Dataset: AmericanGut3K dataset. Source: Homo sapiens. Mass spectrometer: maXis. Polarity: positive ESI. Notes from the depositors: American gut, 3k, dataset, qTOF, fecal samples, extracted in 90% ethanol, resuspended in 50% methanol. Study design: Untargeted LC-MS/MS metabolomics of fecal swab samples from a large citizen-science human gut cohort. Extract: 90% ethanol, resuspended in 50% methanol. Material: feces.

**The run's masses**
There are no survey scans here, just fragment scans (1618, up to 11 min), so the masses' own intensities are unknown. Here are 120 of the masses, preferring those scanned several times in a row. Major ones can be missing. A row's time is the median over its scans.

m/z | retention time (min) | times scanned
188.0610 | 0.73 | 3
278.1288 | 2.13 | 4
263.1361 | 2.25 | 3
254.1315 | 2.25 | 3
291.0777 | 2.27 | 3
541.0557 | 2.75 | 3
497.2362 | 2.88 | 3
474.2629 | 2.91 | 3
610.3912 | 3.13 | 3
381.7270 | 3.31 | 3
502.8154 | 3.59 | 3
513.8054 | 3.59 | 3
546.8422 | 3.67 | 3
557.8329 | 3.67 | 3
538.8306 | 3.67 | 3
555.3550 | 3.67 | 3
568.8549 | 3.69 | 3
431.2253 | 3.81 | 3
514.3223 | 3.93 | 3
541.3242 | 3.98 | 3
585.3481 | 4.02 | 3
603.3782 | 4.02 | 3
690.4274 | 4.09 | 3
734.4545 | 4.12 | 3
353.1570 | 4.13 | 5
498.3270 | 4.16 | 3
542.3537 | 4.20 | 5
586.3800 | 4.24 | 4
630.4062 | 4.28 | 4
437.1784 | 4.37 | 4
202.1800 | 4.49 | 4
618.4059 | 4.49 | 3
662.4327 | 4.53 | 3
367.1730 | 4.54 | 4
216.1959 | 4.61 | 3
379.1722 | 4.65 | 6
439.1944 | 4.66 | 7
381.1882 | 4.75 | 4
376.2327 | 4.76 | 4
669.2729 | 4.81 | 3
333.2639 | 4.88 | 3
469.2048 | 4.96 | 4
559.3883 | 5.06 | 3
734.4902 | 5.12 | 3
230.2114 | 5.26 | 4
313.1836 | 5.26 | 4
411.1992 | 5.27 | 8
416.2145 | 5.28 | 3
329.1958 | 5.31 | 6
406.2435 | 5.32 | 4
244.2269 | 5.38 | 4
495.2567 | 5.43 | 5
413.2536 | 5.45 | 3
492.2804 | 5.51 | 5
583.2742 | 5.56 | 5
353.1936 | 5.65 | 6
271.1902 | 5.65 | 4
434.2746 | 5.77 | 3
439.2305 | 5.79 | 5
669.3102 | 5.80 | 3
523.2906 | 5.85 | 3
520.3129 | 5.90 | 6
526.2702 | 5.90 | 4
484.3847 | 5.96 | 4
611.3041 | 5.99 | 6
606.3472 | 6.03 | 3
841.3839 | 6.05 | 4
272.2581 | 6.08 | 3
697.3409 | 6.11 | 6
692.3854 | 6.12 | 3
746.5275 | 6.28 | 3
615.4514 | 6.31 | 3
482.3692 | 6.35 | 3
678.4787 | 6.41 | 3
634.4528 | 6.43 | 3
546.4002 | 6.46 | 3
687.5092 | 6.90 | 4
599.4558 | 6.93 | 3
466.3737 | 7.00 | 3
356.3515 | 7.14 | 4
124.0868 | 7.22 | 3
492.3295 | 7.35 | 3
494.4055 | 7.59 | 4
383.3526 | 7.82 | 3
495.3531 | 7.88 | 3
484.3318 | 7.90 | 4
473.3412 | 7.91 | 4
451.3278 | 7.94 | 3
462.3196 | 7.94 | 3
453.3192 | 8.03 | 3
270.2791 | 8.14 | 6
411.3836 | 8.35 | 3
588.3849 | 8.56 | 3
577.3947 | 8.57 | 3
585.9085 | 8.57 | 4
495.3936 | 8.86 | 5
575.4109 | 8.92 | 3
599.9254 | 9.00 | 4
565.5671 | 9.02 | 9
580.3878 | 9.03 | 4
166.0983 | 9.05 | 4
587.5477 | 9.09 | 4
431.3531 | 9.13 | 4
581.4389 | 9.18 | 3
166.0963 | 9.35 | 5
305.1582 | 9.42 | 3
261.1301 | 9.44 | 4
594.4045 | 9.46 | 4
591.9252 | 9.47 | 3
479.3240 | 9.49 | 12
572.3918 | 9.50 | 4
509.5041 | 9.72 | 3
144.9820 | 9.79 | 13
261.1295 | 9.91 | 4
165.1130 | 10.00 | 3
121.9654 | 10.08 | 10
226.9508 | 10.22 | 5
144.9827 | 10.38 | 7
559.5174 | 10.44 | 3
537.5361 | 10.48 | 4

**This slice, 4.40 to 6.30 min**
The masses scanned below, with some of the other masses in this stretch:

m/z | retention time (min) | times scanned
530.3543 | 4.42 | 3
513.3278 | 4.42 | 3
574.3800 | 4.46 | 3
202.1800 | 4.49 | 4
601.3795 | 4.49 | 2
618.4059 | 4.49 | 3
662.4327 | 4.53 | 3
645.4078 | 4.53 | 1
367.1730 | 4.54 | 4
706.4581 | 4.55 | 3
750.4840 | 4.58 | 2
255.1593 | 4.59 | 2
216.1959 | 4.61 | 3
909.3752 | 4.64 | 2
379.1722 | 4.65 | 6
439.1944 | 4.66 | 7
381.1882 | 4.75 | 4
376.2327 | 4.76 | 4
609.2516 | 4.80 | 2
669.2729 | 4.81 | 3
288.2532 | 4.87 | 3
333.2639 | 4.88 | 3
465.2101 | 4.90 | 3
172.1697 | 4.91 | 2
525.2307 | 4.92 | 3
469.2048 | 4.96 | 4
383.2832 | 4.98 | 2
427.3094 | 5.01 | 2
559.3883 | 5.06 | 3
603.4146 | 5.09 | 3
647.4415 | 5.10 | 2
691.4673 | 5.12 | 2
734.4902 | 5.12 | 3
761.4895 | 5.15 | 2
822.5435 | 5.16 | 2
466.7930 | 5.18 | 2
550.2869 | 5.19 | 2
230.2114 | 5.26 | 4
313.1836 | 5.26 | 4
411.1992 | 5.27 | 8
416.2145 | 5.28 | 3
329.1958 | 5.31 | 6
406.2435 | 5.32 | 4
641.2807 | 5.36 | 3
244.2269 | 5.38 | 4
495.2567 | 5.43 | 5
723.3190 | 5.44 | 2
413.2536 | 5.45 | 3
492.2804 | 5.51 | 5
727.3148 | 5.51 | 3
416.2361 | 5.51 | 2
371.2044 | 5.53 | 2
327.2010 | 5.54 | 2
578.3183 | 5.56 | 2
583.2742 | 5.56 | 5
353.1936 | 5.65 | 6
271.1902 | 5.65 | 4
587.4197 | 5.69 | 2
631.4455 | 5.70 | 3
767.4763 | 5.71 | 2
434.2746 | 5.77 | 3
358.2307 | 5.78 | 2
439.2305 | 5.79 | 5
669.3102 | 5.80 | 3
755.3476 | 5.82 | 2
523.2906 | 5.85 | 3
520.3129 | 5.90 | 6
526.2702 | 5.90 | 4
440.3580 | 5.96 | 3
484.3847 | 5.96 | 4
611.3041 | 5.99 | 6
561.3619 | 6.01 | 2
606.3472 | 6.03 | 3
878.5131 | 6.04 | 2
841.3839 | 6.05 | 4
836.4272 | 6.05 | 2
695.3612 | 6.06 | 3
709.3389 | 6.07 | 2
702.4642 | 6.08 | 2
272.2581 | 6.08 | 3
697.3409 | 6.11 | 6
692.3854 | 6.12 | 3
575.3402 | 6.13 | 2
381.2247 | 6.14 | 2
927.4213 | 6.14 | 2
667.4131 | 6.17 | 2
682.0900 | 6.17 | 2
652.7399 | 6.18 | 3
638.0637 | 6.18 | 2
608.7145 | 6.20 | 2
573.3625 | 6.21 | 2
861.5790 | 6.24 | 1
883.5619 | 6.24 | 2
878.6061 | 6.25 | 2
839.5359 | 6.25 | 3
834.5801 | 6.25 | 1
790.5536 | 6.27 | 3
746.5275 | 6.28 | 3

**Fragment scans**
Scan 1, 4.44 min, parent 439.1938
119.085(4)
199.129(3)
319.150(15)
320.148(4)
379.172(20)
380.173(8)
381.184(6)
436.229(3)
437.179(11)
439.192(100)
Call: Tentative composition C20H32NaO9+.
Peak formulas, by exact mass:
439.192 C20H32NaO9+ (precursor)
379.172 C18H28NaO7+ loss of C2H4O2
319.150 C16H24NaO5+
199.129 C9H20NaO3+
119.085 C9H11+

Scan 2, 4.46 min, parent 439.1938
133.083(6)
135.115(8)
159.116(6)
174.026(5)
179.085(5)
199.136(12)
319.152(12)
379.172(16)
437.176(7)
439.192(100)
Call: Tentative composition C20H32NaO9+. A better scan would help confirm this.

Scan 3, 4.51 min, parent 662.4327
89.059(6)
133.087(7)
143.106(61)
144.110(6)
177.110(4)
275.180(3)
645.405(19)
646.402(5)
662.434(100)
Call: [M+NH4]+ of C30H60O14; best candidate, uncertain: CCCCCC(=O)OCCOCCOCCOCCOCCOCCOCCOCCOCCOCCOCCOCCO. Likely class: Fatty Acyls.
Chance of each structure for C30H60O14 [M+NH4]+:
0.68 CCCCCC(=O)OCCOCCOCCOCCOCCOCCOCCOCCOCCOCCOCCOCCO
0.32 none of these
Peak formulas, by exact mass:
662.434 C30H64NO14+ (precursor)
646.402 C29H60NO14+ loss of CH4
645.405 C30H61O14+ loss of NH3
275.180 C21H23+
143.106 C8H15O2+
89.059 C4H9O2+

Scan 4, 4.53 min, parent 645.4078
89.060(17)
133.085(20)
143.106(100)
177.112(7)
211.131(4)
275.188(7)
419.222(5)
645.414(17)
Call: Appears at about the same time as scan 3, and together they fit one molecule, C30H60O14, as [M+NH4]+ there and [M+H]+ here. [M+H]+ of C30H60O14; best candidate, uncertain: CCCCCC(=O)OCCOCCOCCOCCOCCOCCOCCOCCOCCOCCOCCOCCO.
Chance of each structure for C30H60O14 [M+H]+:
0.57 CCCCCC(=O)OCCOCCOCCOCCOCCOCCOCCOCCOCCOCCOCCOCCO
0.43 none of these
Peak formulas, by exact mass:
211.131 C12H19O3+
143.106 C8H15O2+
89.060 C4H9O2+

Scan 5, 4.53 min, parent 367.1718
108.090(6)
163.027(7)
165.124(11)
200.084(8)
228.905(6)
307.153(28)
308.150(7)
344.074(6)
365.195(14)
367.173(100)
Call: Tentative composition C17H28NaO7+. A better scan would help confirm this.

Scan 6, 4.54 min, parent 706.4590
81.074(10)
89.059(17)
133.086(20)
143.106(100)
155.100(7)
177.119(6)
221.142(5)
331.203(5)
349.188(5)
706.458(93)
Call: Tentative composition C32H68NO15+.
Peak formulas, by exact mass:
706.458 C32H68NO15+ (precursor)
331.203 C24H27O+
143.106 C8H15O2+
89.059 C4H9O2+

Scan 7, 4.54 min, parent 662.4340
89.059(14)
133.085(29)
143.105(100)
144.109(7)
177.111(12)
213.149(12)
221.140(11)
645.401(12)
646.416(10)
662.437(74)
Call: By mass alone: 89.059 C4H9O2+. Formula candidates: C30H64NO14+, score 0.08. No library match. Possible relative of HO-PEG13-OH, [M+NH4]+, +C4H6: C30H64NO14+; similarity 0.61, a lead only.

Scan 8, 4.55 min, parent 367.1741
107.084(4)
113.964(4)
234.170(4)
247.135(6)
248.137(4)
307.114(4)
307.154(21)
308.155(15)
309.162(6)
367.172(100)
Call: Tentative composition C17H28NaO7+. A better scan would help confirm this.

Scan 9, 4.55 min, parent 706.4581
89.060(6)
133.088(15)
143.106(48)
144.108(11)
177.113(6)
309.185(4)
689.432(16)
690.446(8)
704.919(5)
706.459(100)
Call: Tentative composition C32H68NO15+.
Peak formulas, by exact mass:
706.459 C32H68NO15+ (precursor)
689.432 C32H65O15+ loss of NH3
309.185 C21H25O2+
143.106 C8H15O2+
89.060 C4H9O2+

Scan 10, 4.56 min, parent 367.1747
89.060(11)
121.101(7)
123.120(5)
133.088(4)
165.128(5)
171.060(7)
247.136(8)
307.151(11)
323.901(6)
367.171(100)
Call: Tentative composition C17H28NaO7+. A better scan would help confirm this.

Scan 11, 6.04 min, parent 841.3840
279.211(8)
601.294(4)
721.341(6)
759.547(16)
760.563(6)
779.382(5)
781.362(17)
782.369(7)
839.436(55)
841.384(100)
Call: Tentative composition C41H54N8NaO10+. A better scan would help confirm this.

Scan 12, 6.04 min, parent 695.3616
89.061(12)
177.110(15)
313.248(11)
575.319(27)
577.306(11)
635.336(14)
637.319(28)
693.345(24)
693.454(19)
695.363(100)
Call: Tentative composition C36H55O13+. A better scan would help confirm this.

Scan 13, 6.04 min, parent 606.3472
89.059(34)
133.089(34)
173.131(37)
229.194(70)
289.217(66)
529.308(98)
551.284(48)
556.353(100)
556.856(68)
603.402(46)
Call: Tentative composition C29H52NO12+. A better scan would help confirm this.
Peak formulas, by exact mass:
289.217 C19H29O2+
229.194 C17H25+
173.131 C13H17+
89.059 C4H9O2+

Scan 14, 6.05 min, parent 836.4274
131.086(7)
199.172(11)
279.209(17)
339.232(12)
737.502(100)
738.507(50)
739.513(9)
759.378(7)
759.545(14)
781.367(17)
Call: Tentative composition C39H66NO18+. Another ion of the same compound would help confirm this. Much of the strong signal is not assigned to this ion.

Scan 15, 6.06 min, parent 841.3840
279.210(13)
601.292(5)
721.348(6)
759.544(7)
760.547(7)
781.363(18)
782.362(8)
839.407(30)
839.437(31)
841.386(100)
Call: Tentative composition C41H54N8NaO10+. A better scan would help confirm this.

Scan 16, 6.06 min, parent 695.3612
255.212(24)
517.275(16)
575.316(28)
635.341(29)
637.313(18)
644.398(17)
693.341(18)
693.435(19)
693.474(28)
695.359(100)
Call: Tentative composition C36H55O13+. A better scan would help confirm this.

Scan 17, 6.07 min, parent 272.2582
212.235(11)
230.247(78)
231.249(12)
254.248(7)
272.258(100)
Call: The ion is C16H34NO2+. A better scan would help confirm this.
Peak formulas, by exact mass:
272.258 C16H34NO2+ (precursor)
254.248 C16H32NO+ loss of H2O
230.247 C14H32NO+ loss of C2H2O

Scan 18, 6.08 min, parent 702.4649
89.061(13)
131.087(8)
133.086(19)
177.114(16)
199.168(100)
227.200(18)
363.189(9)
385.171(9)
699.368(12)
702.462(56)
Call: Tentative composition C33H68NO14+. A better scan would help confirm this.
Peak formulas, by exact mass:
702.462 C33H68NO14+ (precursor)
385.171 C15H29O11+
227.200 C14H27O2+
199.168 C12H23O2+

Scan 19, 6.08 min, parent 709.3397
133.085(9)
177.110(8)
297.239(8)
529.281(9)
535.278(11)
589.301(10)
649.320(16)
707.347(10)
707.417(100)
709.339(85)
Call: Tentative composition C34H54NaO14+. A better scan would help confirm this.

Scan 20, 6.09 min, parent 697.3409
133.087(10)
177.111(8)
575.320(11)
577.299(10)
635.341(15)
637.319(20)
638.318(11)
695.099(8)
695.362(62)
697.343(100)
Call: Tentative composition C33H54NaO14+. A better scan would help confirm this.

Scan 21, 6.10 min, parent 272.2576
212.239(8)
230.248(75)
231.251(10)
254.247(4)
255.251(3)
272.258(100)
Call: The ion is C16H34NO2+. A better scan would help confirm this.
Peak formulas, by exact mass:
272.258 C16H34NO2+ (precursor)
254.247 C16H32NO+ loss of H2O
230.248 C14H32NO+ loss of C2H2O

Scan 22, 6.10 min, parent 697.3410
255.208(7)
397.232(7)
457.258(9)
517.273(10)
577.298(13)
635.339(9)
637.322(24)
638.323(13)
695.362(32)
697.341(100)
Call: Tentative composition C33H54NaO14+. A better scan would help confirm this.
Peak formulas, by exact mass:
697.341 C33H54NaO14+ (precursor)
638.323 C31H51NaO12+•
635.339 C32H52NaO11+ loss of CH2O3
517.273 C27H42NaO8+
397.232 C23H34NaO4+

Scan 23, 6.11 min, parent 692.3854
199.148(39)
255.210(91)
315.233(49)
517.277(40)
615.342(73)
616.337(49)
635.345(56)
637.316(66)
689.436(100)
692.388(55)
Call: Tentative composition C33H58NO14+. A better scan would help confirm this.
Peak formulas, by exact mass:
692.388 C33H58NO14+ (precursor)
315.233 C21H31O2+
255.210 C19H27+
199.148 C15H19+

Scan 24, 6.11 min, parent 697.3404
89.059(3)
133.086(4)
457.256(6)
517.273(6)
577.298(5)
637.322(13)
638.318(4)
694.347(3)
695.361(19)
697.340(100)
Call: Tentative composition C33H54NaO14+. A better scan would help confirm this.
Peak formulas, by exact mass:
697.340 C33H54NaO14+ (precursor)
517.273 C27H42NaO8+
457.256 C25H38NaO6+
89.059 C4H9O2+

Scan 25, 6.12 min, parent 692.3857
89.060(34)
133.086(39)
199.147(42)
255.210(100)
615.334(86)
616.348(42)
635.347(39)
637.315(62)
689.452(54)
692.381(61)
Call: Tentative composition C33H58NO14+. A better scan would help confirm this.
Peak formulas, by exact mass:
692.381 C33H58NO14+ (precursor)
635.347 C30H53NO13+•
616.348 C31H52O12+•
615.334 C31H51O12+ loss of C2H7NO2
255.210 C19H27+
199.147 C15H19+
89.060 C4H9O2+

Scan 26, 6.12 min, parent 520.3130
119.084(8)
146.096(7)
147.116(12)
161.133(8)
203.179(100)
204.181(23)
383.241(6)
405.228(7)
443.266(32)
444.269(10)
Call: Tentative composition C25H46NO10+.
Peak formulas, by exact mass:
405.228 C23H33O6+
383.241 C21H35O6+
203.179 C15H23+
161.133 C12H17+
147.116 C11H15+

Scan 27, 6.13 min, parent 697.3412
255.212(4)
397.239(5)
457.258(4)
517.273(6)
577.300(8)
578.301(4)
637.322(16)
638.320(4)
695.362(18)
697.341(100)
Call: Tentative composition C33H54NaO14+. A better scan would help confirm this.
Peak formulas, by exact mass:
697.341 C33H54NaO14+ (precursor)
517.273 C27H42NaO8+

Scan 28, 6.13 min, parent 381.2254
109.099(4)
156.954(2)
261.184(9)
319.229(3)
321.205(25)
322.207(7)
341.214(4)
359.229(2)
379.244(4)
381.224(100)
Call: Tentative composition C19H34NaO6+. A better scan would help confirm this.
Peak formulas, by exact mass:
381.224 C19H34NaO6+ (precursor)
261.184 C17H25O2+

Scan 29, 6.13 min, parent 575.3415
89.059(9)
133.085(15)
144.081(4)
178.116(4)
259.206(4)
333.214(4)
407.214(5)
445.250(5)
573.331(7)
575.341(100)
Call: Tentative composition C29H51O11+. A better scan would help confirm this.

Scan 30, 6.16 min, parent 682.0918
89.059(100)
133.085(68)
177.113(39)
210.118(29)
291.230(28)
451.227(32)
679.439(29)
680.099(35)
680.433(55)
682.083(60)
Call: By mass alone: 89.059 C4H9O2+. Often a marker: 89.059 (polyethylene glycol unit); isomers are possible. No confident formula. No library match.

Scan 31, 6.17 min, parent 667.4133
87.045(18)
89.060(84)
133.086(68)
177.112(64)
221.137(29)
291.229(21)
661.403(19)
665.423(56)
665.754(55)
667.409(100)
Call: By mass alone: 89.060 C4H9O2+, 87.045 C4H7O2+. Often a marker: 89.060 (polyethylene glycol unit); isomers are possible. No confident formula. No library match.

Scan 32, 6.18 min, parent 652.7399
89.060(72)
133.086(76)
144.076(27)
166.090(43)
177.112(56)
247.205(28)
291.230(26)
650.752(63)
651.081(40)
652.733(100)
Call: By mass alone: 144.076 C5H10N3O2+, 89.060 C4H9O2+. Often a marker: 89.060 (polyethylene glycol unit); isomers are possible. No confident formula. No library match.

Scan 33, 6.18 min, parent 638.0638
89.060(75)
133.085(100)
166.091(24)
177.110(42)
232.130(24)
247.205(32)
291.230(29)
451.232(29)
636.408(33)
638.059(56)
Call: By mass alone: 89.060 C4H9O2+. Often a marker: 89.060 (polyethylene glycol unit); isomers are possible. No confident formula. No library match.

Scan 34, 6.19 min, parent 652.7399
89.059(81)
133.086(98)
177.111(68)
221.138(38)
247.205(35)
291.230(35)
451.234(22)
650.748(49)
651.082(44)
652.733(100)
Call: By mass alone: 89.059 C4H9O2+. Often a marker: 89.059 (polyethylene glycol unit); isomers are possible. No confident formula. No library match.

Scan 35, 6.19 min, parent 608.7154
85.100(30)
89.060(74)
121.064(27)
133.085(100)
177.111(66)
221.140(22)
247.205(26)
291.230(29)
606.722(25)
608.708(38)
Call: By mass alone: 89.060 C4H9O2+, 85.100 C6H13+. Often a marker: 89.060 (polyethylene glycol unit); isomers are possible. No confident formula. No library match.

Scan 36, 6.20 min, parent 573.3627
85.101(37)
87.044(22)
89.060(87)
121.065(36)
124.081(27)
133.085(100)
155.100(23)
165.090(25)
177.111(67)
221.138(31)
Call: Likely formula C30H52O10 ([M+H]+, ion C30H53O10+).
Peak formulas, by exact mass:
221.138 C10H21O5+
165.090 C10H13O2+
121.065 C8H9O+
89.060 C4H9O2+
87.044 C4H7O2+
85.101 C6H13+

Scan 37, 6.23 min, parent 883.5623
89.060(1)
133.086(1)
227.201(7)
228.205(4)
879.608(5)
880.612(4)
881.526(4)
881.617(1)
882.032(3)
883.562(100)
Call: Tentatively CCCCCCCCCCCC(=O)OCCOCCOCCOCCOCCOCCOCCOCCOCCOCCOCCOCCOCCOCCOCCO or a related isomer (C42H84O17, [M+Na]+).

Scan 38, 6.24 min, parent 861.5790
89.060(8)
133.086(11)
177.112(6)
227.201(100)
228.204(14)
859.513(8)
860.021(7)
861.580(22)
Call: Elutes with scan 37, and the two masses fit one molecule, C42H84O17, as [M+Na]+ there and [M+H]+ here. Tentatively CCCCCCCCCCCC(=O)OCCOCCOCCOCCOCCOCCOCCOCCOCCOCCOCCOCCOCCOCCOCCO or a related isomer (C42H84O17, [M+H]+).
Peak formulas, by exact mass:
861.580 C42H85O17+ (precursor)
227.201 C14H27O2+
89.060 C4H9O2+

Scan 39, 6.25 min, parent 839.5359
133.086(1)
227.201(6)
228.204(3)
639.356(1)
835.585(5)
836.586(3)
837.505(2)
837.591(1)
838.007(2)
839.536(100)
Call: Tentatively CCCCCCCCCCCC(=O)OCCOCCOCCOCCOCCOCCOCCOCCOCCOCCOCCOCCOCCOCCO or a related isomer (C40H80O16, [M+Na]+).

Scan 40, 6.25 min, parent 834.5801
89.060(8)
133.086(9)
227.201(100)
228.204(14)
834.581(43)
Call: Elutes with scan 39, and together they fit one molecule, C40H80O16, as [M+Na]+ there and [M+NH4]+ here. [M+NH4]+ of C40H80O16; probably CCCCCCCCCCCC(=O)OCCOCCOCCOCCOCCOCCOCCOCCOCCOCCOCCOCCOCCOCCO or a near isomer.
Peak formulas, by exact mass:
834.581 C40H84NO16+ (precursor)
227.201 C14H27O2+
89.060 C4H9O2+

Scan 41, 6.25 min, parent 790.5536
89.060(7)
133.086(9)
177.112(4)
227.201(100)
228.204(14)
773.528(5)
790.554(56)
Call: [M+NH4]+ of C38H76O15; probably CCCCCCCCCCCC(=O)OCCOCCOCCOCCOCCOCCOCCOCCOCCOCCOCCOCCOCCO or a near isomer.
Peak formulas, by exact mass:
790.554 C38H80NO15+ (precursor)
773.528 C38H77O15+ loss of NH3
227.201 C14H27O2+
89.060 C4H9O2+

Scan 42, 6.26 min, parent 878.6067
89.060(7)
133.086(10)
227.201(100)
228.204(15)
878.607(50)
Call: Comes out with scan 37, and together they fit one molecule, C42H84O17, as [M+Na]+ there and [M+NH4]+ here. [M+NH4]+ of C42H84O17; probably CCCCCCCCCCCC(=O)OCCOCCOCCOCCOCCOCCOCCOCCOCCOCCOCCOCCOCCOCCOCCO or a near isomer. Likely class: Fatty Acyls.
Peak formulas, by exact mass:
878.607 C42H88NO17+ (precursor)
227.201 C14H27O2+
89.060 C4H9O2+

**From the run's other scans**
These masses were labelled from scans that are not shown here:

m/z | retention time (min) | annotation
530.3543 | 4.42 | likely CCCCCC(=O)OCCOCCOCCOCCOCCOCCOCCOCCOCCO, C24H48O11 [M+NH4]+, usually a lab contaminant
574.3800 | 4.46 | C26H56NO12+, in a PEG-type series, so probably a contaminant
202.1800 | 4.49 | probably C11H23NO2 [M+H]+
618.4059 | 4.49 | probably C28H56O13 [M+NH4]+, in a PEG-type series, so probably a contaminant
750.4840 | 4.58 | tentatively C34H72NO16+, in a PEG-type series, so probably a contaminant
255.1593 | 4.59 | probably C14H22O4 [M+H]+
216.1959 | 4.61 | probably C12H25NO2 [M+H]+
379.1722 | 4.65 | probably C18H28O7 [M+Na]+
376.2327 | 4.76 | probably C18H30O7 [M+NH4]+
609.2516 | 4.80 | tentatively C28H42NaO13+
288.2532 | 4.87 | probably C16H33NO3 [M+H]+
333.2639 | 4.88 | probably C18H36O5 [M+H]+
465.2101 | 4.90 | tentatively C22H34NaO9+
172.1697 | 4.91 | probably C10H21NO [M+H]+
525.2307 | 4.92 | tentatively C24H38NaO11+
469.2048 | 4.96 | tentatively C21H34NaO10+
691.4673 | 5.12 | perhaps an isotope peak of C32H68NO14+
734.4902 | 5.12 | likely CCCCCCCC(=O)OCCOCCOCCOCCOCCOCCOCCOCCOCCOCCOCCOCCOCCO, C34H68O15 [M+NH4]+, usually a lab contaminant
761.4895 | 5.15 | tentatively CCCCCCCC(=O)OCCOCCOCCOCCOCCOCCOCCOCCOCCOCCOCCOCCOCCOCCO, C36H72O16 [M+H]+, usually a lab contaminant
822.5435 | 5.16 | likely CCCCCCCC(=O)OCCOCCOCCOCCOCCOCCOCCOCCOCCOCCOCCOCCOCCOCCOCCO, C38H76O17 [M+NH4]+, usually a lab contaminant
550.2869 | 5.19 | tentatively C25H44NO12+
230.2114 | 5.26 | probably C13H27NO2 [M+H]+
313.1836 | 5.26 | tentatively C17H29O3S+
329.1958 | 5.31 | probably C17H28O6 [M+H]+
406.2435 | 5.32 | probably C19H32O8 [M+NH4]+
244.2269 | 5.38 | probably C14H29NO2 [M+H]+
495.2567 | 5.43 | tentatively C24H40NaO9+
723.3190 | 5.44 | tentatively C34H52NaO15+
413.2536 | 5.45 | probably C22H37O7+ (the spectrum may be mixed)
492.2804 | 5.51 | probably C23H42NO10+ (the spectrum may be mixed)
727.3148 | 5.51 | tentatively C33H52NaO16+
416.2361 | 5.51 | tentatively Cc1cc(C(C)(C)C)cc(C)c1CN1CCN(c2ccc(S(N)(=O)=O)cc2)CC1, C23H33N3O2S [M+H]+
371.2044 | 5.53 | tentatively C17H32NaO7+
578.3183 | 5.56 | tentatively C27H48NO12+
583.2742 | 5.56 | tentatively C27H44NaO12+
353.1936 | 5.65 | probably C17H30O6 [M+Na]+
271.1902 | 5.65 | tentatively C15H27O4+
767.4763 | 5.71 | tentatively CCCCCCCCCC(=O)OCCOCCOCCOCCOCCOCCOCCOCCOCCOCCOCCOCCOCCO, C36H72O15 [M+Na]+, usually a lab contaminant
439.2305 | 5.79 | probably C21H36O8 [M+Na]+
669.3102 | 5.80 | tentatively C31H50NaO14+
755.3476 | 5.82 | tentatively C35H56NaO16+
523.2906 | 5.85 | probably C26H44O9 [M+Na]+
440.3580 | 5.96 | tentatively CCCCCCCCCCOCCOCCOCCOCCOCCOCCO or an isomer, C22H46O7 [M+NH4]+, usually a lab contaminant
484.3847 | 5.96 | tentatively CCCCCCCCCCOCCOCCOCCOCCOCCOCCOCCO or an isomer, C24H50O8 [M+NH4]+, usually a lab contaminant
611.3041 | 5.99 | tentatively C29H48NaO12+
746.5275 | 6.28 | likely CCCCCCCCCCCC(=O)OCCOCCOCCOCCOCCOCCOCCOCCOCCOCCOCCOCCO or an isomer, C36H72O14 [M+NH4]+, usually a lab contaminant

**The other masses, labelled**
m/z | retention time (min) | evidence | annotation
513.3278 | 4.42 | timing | probably [M+H]+ of the molecule that gives 530.3543 (likely CCCCCC(=O)OCCOCCOCCOCCOCCOCCOCCOCCOCCO), usually a lab contaminant
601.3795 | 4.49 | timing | probably [M+H]+ of the molecule that gives 618.4059 (C28H56O13), in a PEG-type series, so probably a contaminant
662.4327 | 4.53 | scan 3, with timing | probably [M+NH4]+ of the molecule that gives 645.4078 (C30H60O14), usually a lab contaminant
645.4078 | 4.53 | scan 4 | tentatively CCCCCC(=O)OCCOCCOCCOCCOCCOCCOCCOCCOCCOCCOCCOCCO, C30H60O14 [M+H]+, usually a lab contaminant
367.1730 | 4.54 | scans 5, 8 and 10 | tentatively C17H28NaO7+
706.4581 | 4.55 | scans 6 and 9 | tentatively C32H68NO15+, in a PEG-type series, so probably a contaminant
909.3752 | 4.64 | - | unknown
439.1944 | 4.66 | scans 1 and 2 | tentatively C20H32NaO9+
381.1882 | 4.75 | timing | probably [M+Na]+ of the molecule that gives 376.2327 (C18H30O7)
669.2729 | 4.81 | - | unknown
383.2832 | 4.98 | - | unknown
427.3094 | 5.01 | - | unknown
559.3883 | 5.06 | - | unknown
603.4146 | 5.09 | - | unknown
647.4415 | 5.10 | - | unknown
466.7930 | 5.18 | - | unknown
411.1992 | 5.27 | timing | probably [M+Na]+ of the molecule that gives 406.2435 (C19H32O8)
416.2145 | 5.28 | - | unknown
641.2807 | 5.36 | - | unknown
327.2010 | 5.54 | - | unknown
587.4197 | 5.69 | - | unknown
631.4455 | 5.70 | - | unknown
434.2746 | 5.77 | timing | probably [M+NH4]+ of the molecule that gives 439.2305 (C21H36O8)
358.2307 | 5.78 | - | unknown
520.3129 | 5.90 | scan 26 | tentatively C25H46NO10+
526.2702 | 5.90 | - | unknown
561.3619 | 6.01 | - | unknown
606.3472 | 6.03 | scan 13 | tentatively C29H52NO12+
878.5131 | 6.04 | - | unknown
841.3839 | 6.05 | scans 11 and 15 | tentatively C41H54N8NaO10+
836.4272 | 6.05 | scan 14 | tentatively C39H66NO18+ (the spectrum may be mixed)
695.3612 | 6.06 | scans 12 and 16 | tentatively C36H55O13+
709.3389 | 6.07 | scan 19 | tentatively C34H54NaO14+
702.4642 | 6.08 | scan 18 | tentatively C33H68NO14+
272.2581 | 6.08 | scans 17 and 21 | probably C16H34NO2+
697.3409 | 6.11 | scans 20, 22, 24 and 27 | tentatively C33H54NaO14+
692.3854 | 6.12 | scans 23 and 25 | tentatively C33H58NO14+
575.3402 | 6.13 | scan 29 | tentatively C29H51O11+
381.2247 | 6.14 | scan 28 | tentatively C19H34NaO6+
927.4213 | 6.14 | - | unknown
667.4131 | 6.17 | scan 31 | unknown
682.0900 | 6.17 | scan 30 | unknown
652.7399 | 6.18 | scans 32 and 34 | unknown
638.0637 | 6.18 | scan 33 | unknown
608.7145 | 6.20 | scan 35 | unknown
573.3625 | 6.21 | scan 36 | probably C30H52O10 [M+H]+
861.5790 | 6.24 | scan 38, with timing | probably [M+H]+ of the molecule that gives 878.6061 (C42H84O17), usually a lab contaminant
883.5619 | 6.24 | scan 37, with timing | probably [M+Na]+ of the molecule that gives 878.6061 (C42H84O17), usually a lab contaminant
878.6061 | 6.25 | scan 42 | likely CCCCCCCCCCCC(=O)OCCOCCOCCOCCOCCOCCOCCOCCOCCOCCOCCOCCOCCOCCOCCO or an isomer, C42H84O17 [M+NH4]+, usually a lab contaminant
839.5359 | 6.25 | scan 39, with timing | probably [M+Na]+ of the molecule that gives 834.5801 (C40H80O16), usually a lab contaminant
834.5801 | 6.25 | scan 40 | likely CCCCCCCCCCCC(=O)OCCOCCOCCOCCOCCOCCOCCOCCOCCOCCOCCOCCOCCOCCO or an isomer, C40H80O16 [M+NH4]+, usually a lab contaminant
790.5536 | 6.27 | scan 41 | likely CCCCCCCCCCCC(=O)OCCOCCOCCOCCOCCOCCOCCOCCOCCOCCOCCOCCOCCO or an isomer, C38H76O15 [M+NH4]+, usually a lab contaminant

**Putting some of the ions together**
- At 4.42 min, 2 masses probably come from one molecule, likely CCCCCC(=O)OCCOCCOCCOCCOCCOCCOCCOCCOCCO (C24H48O11), usually a lab contaminant: 530.3543 [M+NH4]+ and 513.3278 [M+H]+.
- At 4.49 min, 2 masses probably come from one molecule, C28H56O13, in a PEG-type series, so probably a contaminant: 618.4059 [M+NH4]+ and 601.3795 [M+H]+.
- At 4.53 min, 2 masses probably come from one molecule, tentatively CCCCCC(=O)OCCOCCOCCOCCOCCOCCOCCOCCOCCOCCOCCOCCO (C30H60O14), usually a lab contaminant: 645.4078 [M+H]+ and 662.4327 [M+NH4]+.
- At 4.76 min, 2 masses probably come from one molecule, C18H30O7: 376.2327 [M+NH4]+ and 381.1882 [M+Na]+.
- At 5.32 min, 2 masses probably come from one molecule, C19H32O8: 406.2435 [M+NH4]+ and 411.1992 [M+Na]+.
- At 5.79 min, 2 masses probably come from one molecule, C21H36O8: 439.2305 [M+Na]+ and 434.2746 [M+NH4]+.
- At 6.25 min, 3 masses probably come from one molecule, likely CCCCCCCCCCCC(=O)OCCOCCOCCOCCOCCOCCOCCOCCOCCOCCOCCOCCOCCOCCOCCO or an isomer (C42H84O17), usually a lab contaminant: 878.6061 [M+NH4]+, 861.5790 [M+H]+ and 883.5619 [M+Na]+.
- At 6.25 min, 2 masses probably come from one molecule, likely CCCCCCCCCCCC(=O)OCCOCCOCCOCCOCCOCCOCCOCCOCCOCCOCCOCCOCCOCCO or an isomer (C40H80O16), usually a lab contaminant: 834.5801 [M+NH4]+ and 839.5359 [M+Na]+.